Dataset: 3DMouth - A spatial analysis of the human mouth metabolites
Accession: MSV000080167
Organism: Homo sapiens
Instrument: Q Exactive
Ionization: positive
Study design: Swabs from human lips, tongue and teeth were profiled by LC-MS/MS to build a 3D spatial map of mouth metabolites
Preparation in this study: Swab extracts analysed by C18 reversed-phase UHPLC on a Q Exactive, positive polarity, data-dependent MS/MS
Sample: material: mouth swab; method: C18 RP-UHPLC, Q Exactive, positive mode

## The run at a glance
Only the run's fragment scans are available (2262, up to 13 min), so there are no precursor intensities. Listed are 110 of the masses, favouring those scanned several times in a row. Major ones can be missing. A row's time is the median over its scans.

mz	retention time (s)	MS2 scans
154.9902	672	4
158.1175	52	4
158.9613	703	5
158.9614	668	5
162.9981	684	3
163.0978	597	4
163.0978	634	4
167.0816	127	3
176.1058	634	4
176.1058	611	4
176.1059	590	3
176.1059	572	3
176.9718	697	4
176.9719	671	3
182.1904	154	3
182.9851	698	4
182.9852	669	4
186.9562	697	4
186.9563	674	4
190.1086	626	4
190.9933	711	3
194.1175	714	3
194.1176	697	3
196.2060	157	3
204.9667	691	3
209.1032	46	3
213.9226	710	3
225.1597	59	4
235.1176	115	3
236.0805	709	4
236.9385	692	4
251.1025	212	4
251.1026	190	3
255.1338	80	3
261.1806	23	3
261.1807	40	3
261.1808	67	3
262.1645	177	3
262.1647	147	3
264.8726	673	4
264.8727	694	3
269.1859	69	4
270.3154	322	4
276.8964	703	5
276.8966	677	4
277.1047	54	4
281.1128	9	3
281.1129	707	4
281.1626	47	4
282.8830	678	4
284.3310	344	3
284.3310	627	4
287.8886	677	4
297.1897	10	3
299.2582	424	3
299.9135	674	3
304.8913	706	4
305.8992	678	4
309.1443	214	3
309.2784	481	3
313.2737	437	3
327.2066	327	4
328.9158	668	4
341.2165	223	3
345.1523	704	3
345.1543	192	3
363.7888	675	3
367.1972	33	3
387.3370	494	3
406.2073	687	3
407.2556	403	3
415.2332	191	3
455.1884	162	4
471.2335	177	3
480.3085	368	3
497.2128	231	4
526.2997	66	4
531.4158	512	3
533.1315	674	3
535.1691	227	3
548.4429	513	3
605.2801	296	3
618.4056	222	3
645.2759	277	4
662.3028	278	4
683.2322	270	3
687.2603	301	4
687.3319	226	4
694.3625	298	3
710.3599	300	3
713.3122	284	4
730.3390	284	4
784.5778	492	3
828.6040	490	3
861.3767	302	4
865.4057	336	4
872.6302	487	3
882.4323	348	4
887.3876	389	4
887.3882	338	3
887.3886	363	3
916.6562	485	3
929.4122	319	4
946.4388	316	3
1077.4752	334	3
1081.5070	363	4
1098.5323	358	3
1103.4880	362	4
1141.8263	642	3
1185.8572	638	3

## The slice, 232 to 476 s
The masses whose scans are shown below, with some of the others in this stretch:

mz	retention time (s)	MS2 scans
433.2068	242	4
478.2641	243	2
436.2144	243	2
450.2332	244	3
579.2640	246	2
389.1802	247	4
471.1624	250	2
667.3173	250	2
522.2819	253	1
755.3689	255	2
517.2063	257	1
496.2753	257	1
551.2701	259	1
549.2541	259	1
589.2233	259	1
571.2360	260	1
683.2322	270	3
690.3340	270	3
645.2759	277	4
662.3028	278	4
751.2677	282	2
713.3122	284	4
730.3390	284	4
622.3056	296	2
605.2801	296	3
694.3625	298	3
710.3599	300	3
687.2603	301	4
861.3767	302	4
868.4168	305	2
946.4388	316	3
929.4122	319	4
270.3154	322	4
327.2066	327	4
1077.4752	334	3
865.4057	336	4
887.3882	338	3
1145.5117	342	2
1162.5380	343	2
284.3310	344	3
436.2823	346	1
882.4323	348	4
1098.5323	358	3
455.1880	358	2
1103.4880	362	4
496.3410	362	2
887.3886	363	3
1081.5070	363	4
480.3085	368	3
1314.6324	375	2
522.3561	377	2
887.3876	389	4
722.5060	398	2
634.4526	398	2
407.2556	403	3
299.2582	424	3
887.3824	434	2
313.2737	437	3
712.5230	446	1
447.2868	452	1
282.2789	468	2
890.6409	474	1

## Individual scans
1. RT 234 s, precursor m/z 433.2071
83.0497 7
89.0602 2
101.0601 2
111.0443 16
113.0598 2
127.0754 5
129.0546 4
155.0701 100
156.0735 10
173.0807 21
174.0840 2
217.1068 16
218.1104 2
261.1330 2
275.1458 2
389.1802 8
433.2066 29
[M+H]+ of C20H32O10; best candidate, uncertain: 1,4,7,14,17,20-hexaoxacyclohexacosane-8,13,21,26-tetrone, O=C1CCCCC(=O)OCCOCCOC(=O)CCCCC(=O)OCCOCCO1. Estimated probability 0.67. Class: Carboxylic acids and derivatives.
Annotated peaks: 433.2066 C20H33O10+ (precursor); 389.1802 C18H29O9+ (loss of C2H4O); 217.1068 C10H17O5+; 129.0546 C6H9O3+; 127.0754 C7H11O2+; 111.0443 C6H7O2+; 83.0497 C5H7O+
Ranked candidates for C20H32O10 [M+H]+: 1,4,7,14,17,20-hexaoxacyclohexacosane-8,13,21,26-tetrone, O=C1CCCCC(=O)OCCOCCOC(=O)CCCCC(=O)OCCOCCO1 0.67; something else 0.33

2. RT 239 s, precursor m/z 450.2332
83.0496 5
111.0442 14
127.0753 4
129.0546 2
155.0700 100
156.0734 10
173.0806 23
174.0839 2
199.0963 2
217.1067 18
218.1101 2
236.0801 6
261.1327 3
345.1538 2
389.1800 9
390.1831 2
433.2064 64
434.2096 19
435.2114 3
[M+NH4]+ of C20H32O10, probably 1,4,7,14,17,20-hexaoxacyclohexacosane-8,13,21,26-tetrone, O=C1CCCCC(=O)OCCOCCOC(=O)CCCCC(=O)OCCOCCO1. Estimated probability 0.74. Class: Carboxylic acids and derivatives.
Annotated peaks: 433.2064 C20H33O10+ (loss of NH3); 389.1800 C18H29O9+ (loss of C2H7NO); 217.1067 C10H17O5+; 111.0442 C6H7O2+; 83.0496 C5H7O+
Ranked candidates for C20H32O10 [M+NH4]+: 1,4,7,14,17,20-hexaoxacyclohexacosane-8,13,21,26-tetrone, O=C1CCCCC(=O)OCCOCCOC(=O)CCCCC(=O)OCCOCCO1 0.74; something else 0.26

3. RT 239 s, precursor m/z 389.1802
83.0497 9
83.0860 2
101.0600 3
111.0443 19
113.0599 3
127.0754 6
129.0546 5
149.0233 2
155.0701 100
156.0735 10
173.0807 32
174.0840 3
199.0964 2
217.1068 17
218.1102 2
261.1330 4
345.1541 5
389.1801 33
[M+H]+ of C18H28O9; best candidate, uncertain: 1,4,7,14,17-pentaoxacyclotricosane-8,13,18,23-tetrone, O=C1CCCCC(=O)OCCOC(=O)CCCCC(=O)OCCOCCO1. Estimated probability 0.65.
Annotated peaks: 389.1801 C18H29O9+ (precursor); 345.1541 C16H25O8+ (loss of C2H4O); 261.1330 C12H21O6+; 217.1068 C10H17O5+; 129.0546 C6H9O3+; 127.0754 C7H11O2+; 111.0443 C6H7O2+; 83.0497 C5H7O+
Ranked candidates for C18H28O9 [M+H]+: 1,4,7,14,17-pentaoxacyclotricosane-8,13,18,23-tetrone, O=C1CCCCC(=O)OCCOC(=O)CCCCC(=O)OCCOCCO1 0.65; something else 0.35

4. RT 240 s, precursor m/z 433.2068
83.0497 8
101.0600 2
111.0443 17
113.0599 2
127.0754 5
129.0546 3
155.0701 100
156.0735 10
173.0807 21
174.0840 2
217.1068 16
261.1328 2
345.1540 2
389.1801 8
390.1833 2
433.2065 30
[M+H]+ of C20H32O10; best candidate, uncertain: 1,4,7,14,17,20-hexaoxacyclohexacosane-8,13,21,26-tetrone, O=C1CCCCC(=O)OCCOCCOC(=O)CCCCC(=O)OCCOCCO1. Estimated probability 0.67.
Annotated peaks: 433.2065 C20H33O10+ (precursor); 389.1801 C18H29O9+ (loss of C2H4O); 217.1068 C10H17O5+; 127.0754 C7H11O2+; 111.0443 C6H7O2+; 83.0497 C5H7O+
Ranked candidates for C20H32O10 [M+H]+: 1,4,7,14,17,20-hexaoxacyclohexacosane-8,13,21,26-tetrone, O=C1CCCCC(=O)OCCOCCOC(=O)CCCCC(=O)OCCOCCO1 0.67; something else 0.33

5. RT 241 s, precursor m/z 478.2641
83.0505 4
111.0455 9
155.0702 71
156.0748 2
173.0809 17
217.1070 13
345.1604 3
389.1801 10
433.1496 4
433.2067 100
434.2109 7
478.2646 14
Best ion formula, uncertain: C22H40NO10+. Another ion of the same compound would help confirm this. Estimated probability 0.70.
Annotated peaks: 478.2646 C22H40NO10+ (precursor); 433.2067 C20H33O10+ (loss of C2H7N); 389.1801 C18H29O9+ (loss of C4H11NO); 217.1070 C10H17O5+

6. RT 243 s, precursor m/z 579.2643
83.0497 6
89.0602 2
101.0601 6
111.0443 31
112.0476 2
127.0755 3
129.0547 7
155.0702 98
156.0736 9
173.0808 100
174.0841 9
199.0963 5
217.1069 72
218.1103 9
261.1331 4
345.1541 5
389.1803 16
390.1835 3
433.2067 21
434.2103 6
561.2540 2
Likely formula C26H42O14 ([M+H]+, ion C26H43O14+). Estimated probability 0.72.
Annotated peaks: 433.2067 C20H33O10+; 389.1803 C18H29O9+; 345.1541 C16H25O8+; 217.1069 C10H17O5+; 199.0963 C10H15O4+; 129.0547 C6H9O3+; 111.0443 C6H7O2+; 101.0601 C5H9O2+; 83.0497 C5H7O+
Ranked candidates for C26H42O14 [M+H]+: O=C(O)CCCCC(=O)OCCOCCOC(=O)CCCCC(=O)OCCOCCOC(=O)CCCCC(=O)O (in silico) 0.18; something else 0.82

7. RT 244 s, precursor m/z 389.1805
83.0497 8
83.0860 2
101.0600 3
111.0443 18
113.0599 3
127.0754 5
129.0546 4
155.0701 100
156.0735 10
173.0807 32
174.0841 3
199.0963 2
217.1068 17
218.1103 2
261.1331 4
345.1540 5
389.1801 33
Best ion formula, uncertain: C18H29O9+. May be an in-source fragment. Estimated probability 0.85.
Annotated peaks: 389.1801 C18H29O9+ (precursor); 345.1540 C16H25O8+ (loss of C2H4O); 261.1331 C12H21O6+; 217.1068 C10H17O5+; 127.0754 C7H11O2+; 111.0443 C6H7O2+; 83.0497 C5H7O+

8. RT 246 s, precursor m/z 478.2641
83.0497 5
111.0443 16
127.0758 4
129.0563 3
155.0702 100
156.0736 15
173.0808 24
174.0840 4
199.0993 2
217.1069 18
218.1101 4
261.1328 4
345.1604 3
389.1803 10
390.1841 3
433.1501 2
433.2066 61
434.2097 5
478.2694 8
Likely formula C22H36O10 ([M+NH4]+, ion C22H40NO10+). This scan alone may not settle the call. Estimated probability 0.77.
Annotated peaks: 478.2694 C22H40NO10+ (precursor); 433.2066 C20H33O10+ (loss of C2H7N); 389.1803 C18H29O9+ (loss of C4H11NO); 217.1069 C10H17O5+; 127.0758 C7H11O2+; 111.0443 C6H7O2+; 83.0497 C5H7O+

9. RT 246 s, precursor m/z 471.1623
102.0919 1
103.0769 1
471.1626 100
The ion is C20H32KO10+. Another ion of the same compound would help confirm this.

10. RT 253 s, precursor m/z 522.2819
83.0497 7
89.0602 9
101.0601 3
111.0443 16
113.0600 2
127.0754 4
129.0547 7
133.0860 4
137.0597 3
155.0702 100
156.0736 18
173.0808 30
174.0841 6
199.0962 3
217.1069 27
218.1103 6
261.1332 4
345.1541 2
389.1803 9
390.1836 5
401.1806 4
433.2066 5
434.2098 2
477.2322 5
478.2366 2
Low-mass fragments fit 89.0602 C4H9O2+, 83.0497 C5H7O+.

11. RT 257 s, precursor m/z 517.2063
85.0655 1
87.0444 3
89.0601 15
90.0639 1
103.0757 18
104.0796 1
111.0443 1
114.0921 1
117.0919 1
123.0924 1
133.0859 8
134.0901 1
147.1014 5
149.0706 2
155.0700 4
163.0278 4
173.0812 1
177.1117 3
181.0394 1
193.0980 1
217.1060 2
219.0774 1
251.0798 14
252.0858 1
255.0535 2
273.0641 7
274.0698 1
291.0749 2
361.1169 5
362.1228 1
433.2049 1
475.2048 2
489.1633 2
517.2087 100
Best ion formula, uncertain: C22H38KO11+. Another ion of the same compound would help confirm this. Estimated probability 0.52.
Annotated peaks: 517.2087 C22H38KO11+ (precursor); 433.2049 C20H33O10+ (loss of C2H5KO); 219.0774 C11H16KO2+; 193.0980 C10H18KO+; 177.1117 C8H17O4+; 147.1014 C7H15O3+; 133.0859 C6H13O3+; 117.0919 C6H13O2+; 111.0443 C6H7O2+; 103.0757 C5H11O2+; 89.0601 C4H9O2+; 87.0444 C4H7O2+; 85.0655 C5H9O+

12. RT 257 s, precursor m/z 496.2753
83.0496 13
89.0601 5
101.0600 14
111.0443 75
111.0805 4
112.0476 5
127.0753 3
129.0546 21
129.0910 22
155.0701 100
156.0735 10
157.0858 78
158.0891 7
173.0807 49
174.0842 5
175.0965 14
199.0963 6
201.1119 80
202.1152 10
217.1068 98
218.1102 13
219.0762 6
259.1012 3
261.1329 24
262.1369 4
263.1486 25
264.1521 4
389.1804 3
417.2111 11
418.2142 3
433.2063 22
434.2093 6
Best ion formula, uncertain: C22H42NO11+. Estimated probability 0.55.
Annotated peaks: 433.2063 C20H33O10+; 417.2111 C20H33O9+; 263.1486 C12H23O6+; 261.1329 C12H21O6+; 217.1068 C10H17O5+; 201.1119 C10H17O4+; 199.0963 C10H15O4+; 175.0965 C8H15O4+; 157.0858 C8H13O3+; 129.0910 C7H13O2+; 129.0546 C6H9O3+; 111.0805 C7H11O+; 111.0443 C6H7O2+; 101.0600 C5H9O2+; 89.0601 C4H9O2+; 83.0496 C5H7O+

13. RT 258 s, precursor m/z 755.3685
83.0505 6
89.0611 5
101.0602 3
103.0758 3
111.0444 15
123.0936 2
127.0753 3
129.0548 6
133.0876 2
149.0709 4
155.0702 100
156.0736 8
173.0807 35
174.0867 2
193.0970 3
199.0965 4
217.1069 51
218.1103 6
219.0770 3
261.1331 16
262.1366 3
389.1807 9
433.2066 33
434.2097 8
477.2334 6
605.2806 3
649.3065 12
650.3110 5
Likely formula C34H58O18 ([M+H]+, ion C34H59O18+). Estimated probability 0.72.
Annotated peaks: 649.3065 C30H49O15+; 477.2334 C22H37O11+; 433.2066 C20H33O10+; 389.1807 C18H29O9+; 261.1331 C12H21O6+; 217.1069 C10H17O5+; 129.0548 C6H9O3+; 111.0444 C6H7O2+

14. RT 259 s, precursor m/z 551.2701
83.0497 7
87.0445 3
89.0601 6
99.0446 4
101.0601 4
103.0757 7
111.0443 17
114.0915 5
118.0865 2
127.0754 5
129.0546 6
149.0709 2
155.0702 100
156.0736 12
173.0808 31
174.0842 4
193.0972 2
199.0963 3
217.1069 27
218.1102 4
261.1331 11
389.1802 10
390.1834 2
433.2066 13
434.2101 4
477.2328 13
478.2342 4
Best ion formula, uncertain: C25H43O13+. Another ion of the same compound would help confirm this. Estimated probability 0.86.
Annotated peaks: 477.2328 C22H37O11+ (loss of C3H6O2); 433.2066 C20H33O10+; 389.1802 C18H29O9+; 261.1331 C12H21O6+; 217.1069 C10H17O5+; 129.0546 C6H9O3+; 127.0754 C7H11O2+; 111.0443 C6H7O2+; 103.0757 C5H11O2+; 99.0446 C5H7O2+; 89.0601 C4H9O2+; 83.0497 C5H7O+

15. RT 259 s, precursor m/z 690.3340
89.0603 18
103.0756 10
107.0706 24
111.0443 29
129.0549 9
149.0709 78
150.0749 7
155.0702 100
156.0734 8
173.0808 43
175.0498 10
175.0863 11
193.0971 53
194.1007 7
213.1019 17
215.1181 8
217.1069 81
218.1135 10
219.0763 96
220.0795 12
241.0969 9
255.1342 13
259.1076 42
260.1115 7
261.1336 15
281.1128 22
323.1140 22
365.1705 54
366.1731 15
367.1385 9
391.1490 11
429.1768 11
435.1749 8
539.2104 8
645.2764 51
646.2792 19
Mass differences fit C2H7N to 645.2764. Low-mass fragments fit 107.0706 C4H11O3+, 89.0603 C4H9O2+. Often a marker: 89.0603 (polyethylene glycol unit); isomers are possible.

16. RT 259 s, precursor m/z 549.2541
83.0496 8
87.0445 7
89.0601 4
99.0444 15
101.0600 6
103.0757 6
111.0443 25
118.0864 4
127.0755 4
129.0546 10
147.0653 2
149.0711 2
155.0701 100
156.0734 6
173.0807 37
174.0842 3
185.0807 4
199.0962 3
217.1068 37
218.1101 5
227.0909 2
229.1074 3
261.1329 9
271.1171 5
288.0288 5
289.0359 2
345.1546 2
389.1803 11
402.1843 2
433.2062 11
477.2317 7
Candidate ion formulas, none certain: C25H41O13+, score 0.55. If right, neutral C25H40O13, [M+H]+. Assuming C25H41O13+: fragments: 477.2317 C22H37O11+, 433.2062 C20H33O10+, 389.1803 C18H29O9+, 271.1171 C13H19O6+, 261.1329 C12H21O6+, 217.1068 C10H17O5+, 185.0807 C9H13O4+, 129.0546 C6H9O3+, 111.0443 C6H7O2+, 103.0757 C5H11O2+, 101.0600 C5H9O2+, 99.0444 C5H7O2+, 89.0601 C4H9O2+, 87.0445 C4H7O2+, 83.0496 C5H7O+.

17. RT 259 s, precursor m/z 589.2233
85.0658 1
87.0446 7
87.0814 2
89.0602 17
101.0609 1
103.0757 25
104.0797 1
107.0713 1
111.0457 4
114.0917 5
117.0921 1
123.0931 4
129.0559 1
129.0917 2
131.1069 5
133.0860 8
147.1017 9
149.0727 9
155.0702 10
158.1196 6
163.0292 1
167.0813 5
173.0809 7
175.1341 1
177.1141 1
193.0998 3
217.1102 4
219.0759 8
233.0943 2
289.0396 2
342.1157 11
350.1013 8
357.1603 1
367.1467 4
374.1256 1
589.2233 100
Low-mass fragments fit 129.0917 C7H13O2+, 107.0713 C4H11O3+, 89.0602 C4H9O2+, 87.0814 C5H11O+, 87.0446 C4H7O2+. Often a marker: 89.0602 (polyethylene glycol unit); isomers are possible.

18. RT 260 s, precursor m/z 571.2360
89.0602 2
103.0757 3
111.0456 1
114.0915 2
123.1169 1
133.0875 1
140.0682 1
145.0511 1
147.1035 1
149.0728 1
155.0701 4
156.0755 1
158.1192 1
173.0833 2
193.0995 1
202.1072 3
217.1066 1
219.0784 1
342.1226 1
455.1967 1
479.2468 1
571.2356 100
Low-mass fragments fit 123.1169 C9H15+, 89.0602 C4H9O2+. Often a marker: 89.0602 (polyethylene glycol unit); isomers are possible.

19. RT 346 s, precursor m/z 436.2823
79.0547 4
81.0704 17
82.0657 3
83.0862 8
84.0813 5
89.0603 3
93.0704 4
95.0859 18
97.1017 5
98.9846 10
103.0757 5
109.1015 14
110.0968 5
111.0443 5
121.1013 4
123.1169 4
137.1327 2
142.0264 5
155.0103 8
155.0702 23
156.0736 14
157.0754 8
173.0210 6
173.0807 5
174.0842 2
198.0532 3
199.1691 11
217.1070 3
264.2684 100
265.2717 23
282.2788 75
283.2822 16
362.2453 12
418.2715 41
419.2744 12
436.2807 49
Tentatively the lipid LPE O-16:2 (C21H42NO6P, [M+H]+). Estimated probability 0.66.
Annotated peaks: 436.2807 C21H43NO6P+ (precursor); 418.2715 C21H41NO5P+ (loss of H2O); 362.2453 C18H37NO4P+ (loss of C3H6O2); 282.2788 C18H36NO+; 264.2684 C18H34N+; 199.1691 C12H23O2+; 173.0210 C3H10O6P+; 155.0103 C3H8O5P+; 142.0264 C2H9NO4P+; 123.1169 C9H15+; 121.1013 C9H13+; 111.0443 C6H7O2+; 110.0968 C7H12N+; 109.1015 C8H13+; 103.0757 C5H11O2+; 98.9846 H4O4P+; 97.1017 C7H13+; 95.0859 C7H11+; 93.0704 C7H9+; 84.0813 C5H10N+; 83.0862 C6H11+; 81.0704 C6H9+

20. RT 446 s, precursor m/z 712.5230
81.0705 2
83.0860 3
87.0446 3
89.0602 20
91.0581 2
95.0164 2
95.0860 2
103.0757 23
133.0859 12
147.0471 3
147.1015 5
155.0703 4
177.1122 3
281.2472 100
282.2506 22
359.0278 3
Likely formula C36H70O12 ([M+NH4]+, ion C36H74NO12+). Estimated probability 0.86. Class: Fatty Acyls. This scan alone may not settle the call.
Annotated peaks: 281.2472 C18H33O2+; 147.1015 C7H15O3+; 133.0859 C6H13O3+; 103.0757 C5H11O2+; 89.0602 C4H9O2+

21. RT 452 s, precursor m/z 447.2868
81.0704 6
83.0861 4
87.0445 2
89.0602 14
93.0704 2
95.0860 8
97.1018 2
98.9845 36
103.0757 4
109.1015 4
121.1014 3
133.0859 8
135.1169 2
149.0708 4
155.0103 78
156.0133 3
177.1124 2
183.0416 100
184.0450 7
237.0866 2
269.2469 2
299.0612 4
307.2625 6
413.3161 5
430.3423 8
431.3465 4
Best ion formula, uncertain: C23H44O6P+. Another ion of the same compound would help confirm this. Estimated probability 0.61.
Annotated peaks: 307.2625 C20H35O2+; 183.0416 C5H12O5P+; 155.0103 C3H8O5P+; 109.1015 C8H13+; 98.9845 H4O4P+; 95.0860 C7H11+; 83.0861 C6H11+; 81.0704 C6H9+

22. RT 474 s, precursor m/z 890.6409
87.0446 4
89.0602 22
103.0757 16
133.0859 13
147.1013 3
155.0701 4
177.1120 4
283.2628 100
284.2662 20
[M+NH4]+ of C44H88O16; probably CCCCCCCCCCCCCCCC(=O)OCCOCCOCCOCCOCCOCCOCCOCCOCCOCCOCCOCCOCCOCCO or a near isomer. Estimated probability 0.73.
Annotated peaks: 283.2628 C18H35O2+; 133.0859 C6H13O3+; 103.0757 C5H11O2+; 89.0602 C4H9O2+

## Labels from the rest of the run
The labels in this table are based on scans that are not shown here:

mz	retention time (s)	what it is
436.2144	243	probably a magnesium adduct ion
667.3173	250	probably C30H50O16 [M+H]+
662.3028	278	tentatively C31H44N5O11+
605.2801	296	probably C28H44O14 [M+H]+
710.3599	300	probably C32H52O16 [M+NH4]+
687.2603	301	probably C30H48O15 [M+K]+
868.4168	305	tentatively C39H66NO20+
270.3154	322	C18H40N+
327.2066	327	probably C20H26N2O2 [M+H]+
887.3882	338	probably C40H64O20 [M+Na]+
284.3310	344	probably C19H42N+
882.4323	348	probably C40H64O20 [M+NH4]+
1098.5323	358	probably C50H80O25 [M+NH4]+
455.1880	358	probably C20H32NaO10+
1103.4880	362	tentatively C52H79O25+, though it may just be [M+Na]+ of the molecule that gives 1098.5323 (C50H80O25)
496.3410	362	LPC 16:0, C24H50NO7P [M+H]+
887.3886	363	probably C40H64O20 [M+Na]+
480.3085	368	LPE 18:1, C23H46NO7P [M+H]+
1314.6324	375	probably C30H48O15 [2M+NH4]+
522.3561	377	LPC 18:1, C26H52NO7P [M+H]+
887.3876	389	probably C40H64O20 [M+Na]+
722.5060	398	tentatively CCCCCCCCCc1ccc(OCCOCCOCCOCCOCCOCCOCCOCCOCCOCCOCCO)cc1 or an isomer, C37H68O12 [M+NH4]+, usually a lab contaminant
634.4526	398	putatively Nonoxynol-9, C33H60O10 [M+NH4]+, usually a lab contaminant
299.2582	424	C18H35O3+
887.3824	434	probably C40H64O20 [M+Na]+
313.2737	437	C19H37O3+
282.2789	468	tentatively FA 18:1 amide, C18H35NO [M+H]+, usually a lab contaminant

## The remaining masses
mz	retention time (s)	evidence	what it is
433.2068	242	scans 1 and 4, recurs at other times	tentatively 1,4,7,14,17,20-hexaoxacyclohexacosane-8,13,21,26-tetrone, C20H32O10 [M+H]+, usually a lab contaminant (perhaps background, or a peak's tail)
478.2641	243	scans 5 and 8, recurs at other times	probably C22H36O10 [M+NH4]+ (perhaps background, or a peak's tail)
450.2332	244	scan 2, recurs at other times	likely 1,4,7,14,17,20-hexaoxacyclohexacosane-8,13,21,26-tetrone, C20H32O10 [M+NH4]+, usually a lab contaminant (perhaps background, or a peak's tail)
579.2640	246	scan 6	probably C26H42O14 [M+H]+
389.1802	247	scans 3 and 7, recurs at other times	tentatively 1,4,7,14,17-pentaoxacyclotricosane-8,13,18,23-tetrone, C18H28O9 [M+H]+, usually a lab contaminant (perhaps background, or a peak's tail)
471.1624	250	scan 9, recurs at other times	probably C20H32KO10+ (perhaps background, or a peak's tail)
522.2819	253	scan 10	unassigned
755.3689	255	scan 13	probably C34H58O18 [M+H]+
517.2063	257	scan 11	tentatively C22H38KO11+
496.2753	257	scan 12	tentatively C22H42NO11+
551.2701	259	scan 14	tentatively C25H43O13+
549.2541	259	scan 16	unassigned
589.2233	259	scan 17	unassigned
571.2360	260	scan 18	unassigned
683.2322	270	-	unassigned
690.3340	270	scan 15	unassigned
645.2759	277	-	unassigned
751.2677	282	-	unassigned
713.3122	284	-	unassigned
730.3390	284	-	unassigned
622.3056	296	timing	probably [M+NH4]+ of the molecule that gives 605.2801 (C28H44O14)
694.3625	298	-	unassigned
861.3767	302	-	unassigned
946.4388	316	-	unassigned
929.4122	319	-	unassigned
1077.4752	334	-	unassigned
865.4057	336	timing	probably [M+H]+ of the molecule that gives 887.3882 (C40H64O20)
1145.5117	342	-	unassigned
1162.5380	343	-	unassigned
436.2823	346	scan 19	tentatively LPE O-16:2, C21H42NO6P [M+H]+
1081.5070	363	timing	probably [M+H]+ of the molecule that gives 1098.5323 (C50H80O25)
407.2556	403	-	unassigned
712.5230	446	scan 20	probably C36H70O12 [M+NH4]+
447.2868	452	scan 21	tentatively C23H44O6P+
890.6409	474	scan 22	likely CCCCCCCCCCCCCCCC(=O)OCCOCCOCCOCCOCCOCCOCCOCCOCCOCCOCCOCCOCCOCCO or an isomer, C44H88O16 [M+NH4]+, usually a lab contaminant

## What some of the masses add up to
- At 296 s, 2 masses probably come from one molecule, C28H44O14: 605.2801 [M+H]+ and 622.3056 [M+NH4]+.
- At 338 s, 2 masses probably come from one molecule, C40H64O20: 887.3882 [M+Na]+ and 865.4057 [M+H]+.
- At 358 s, 2 masses probably come from one molecule, C50H80O25: 1098.5323 [M+NH4]+ and 1081.5070 [M+H]+.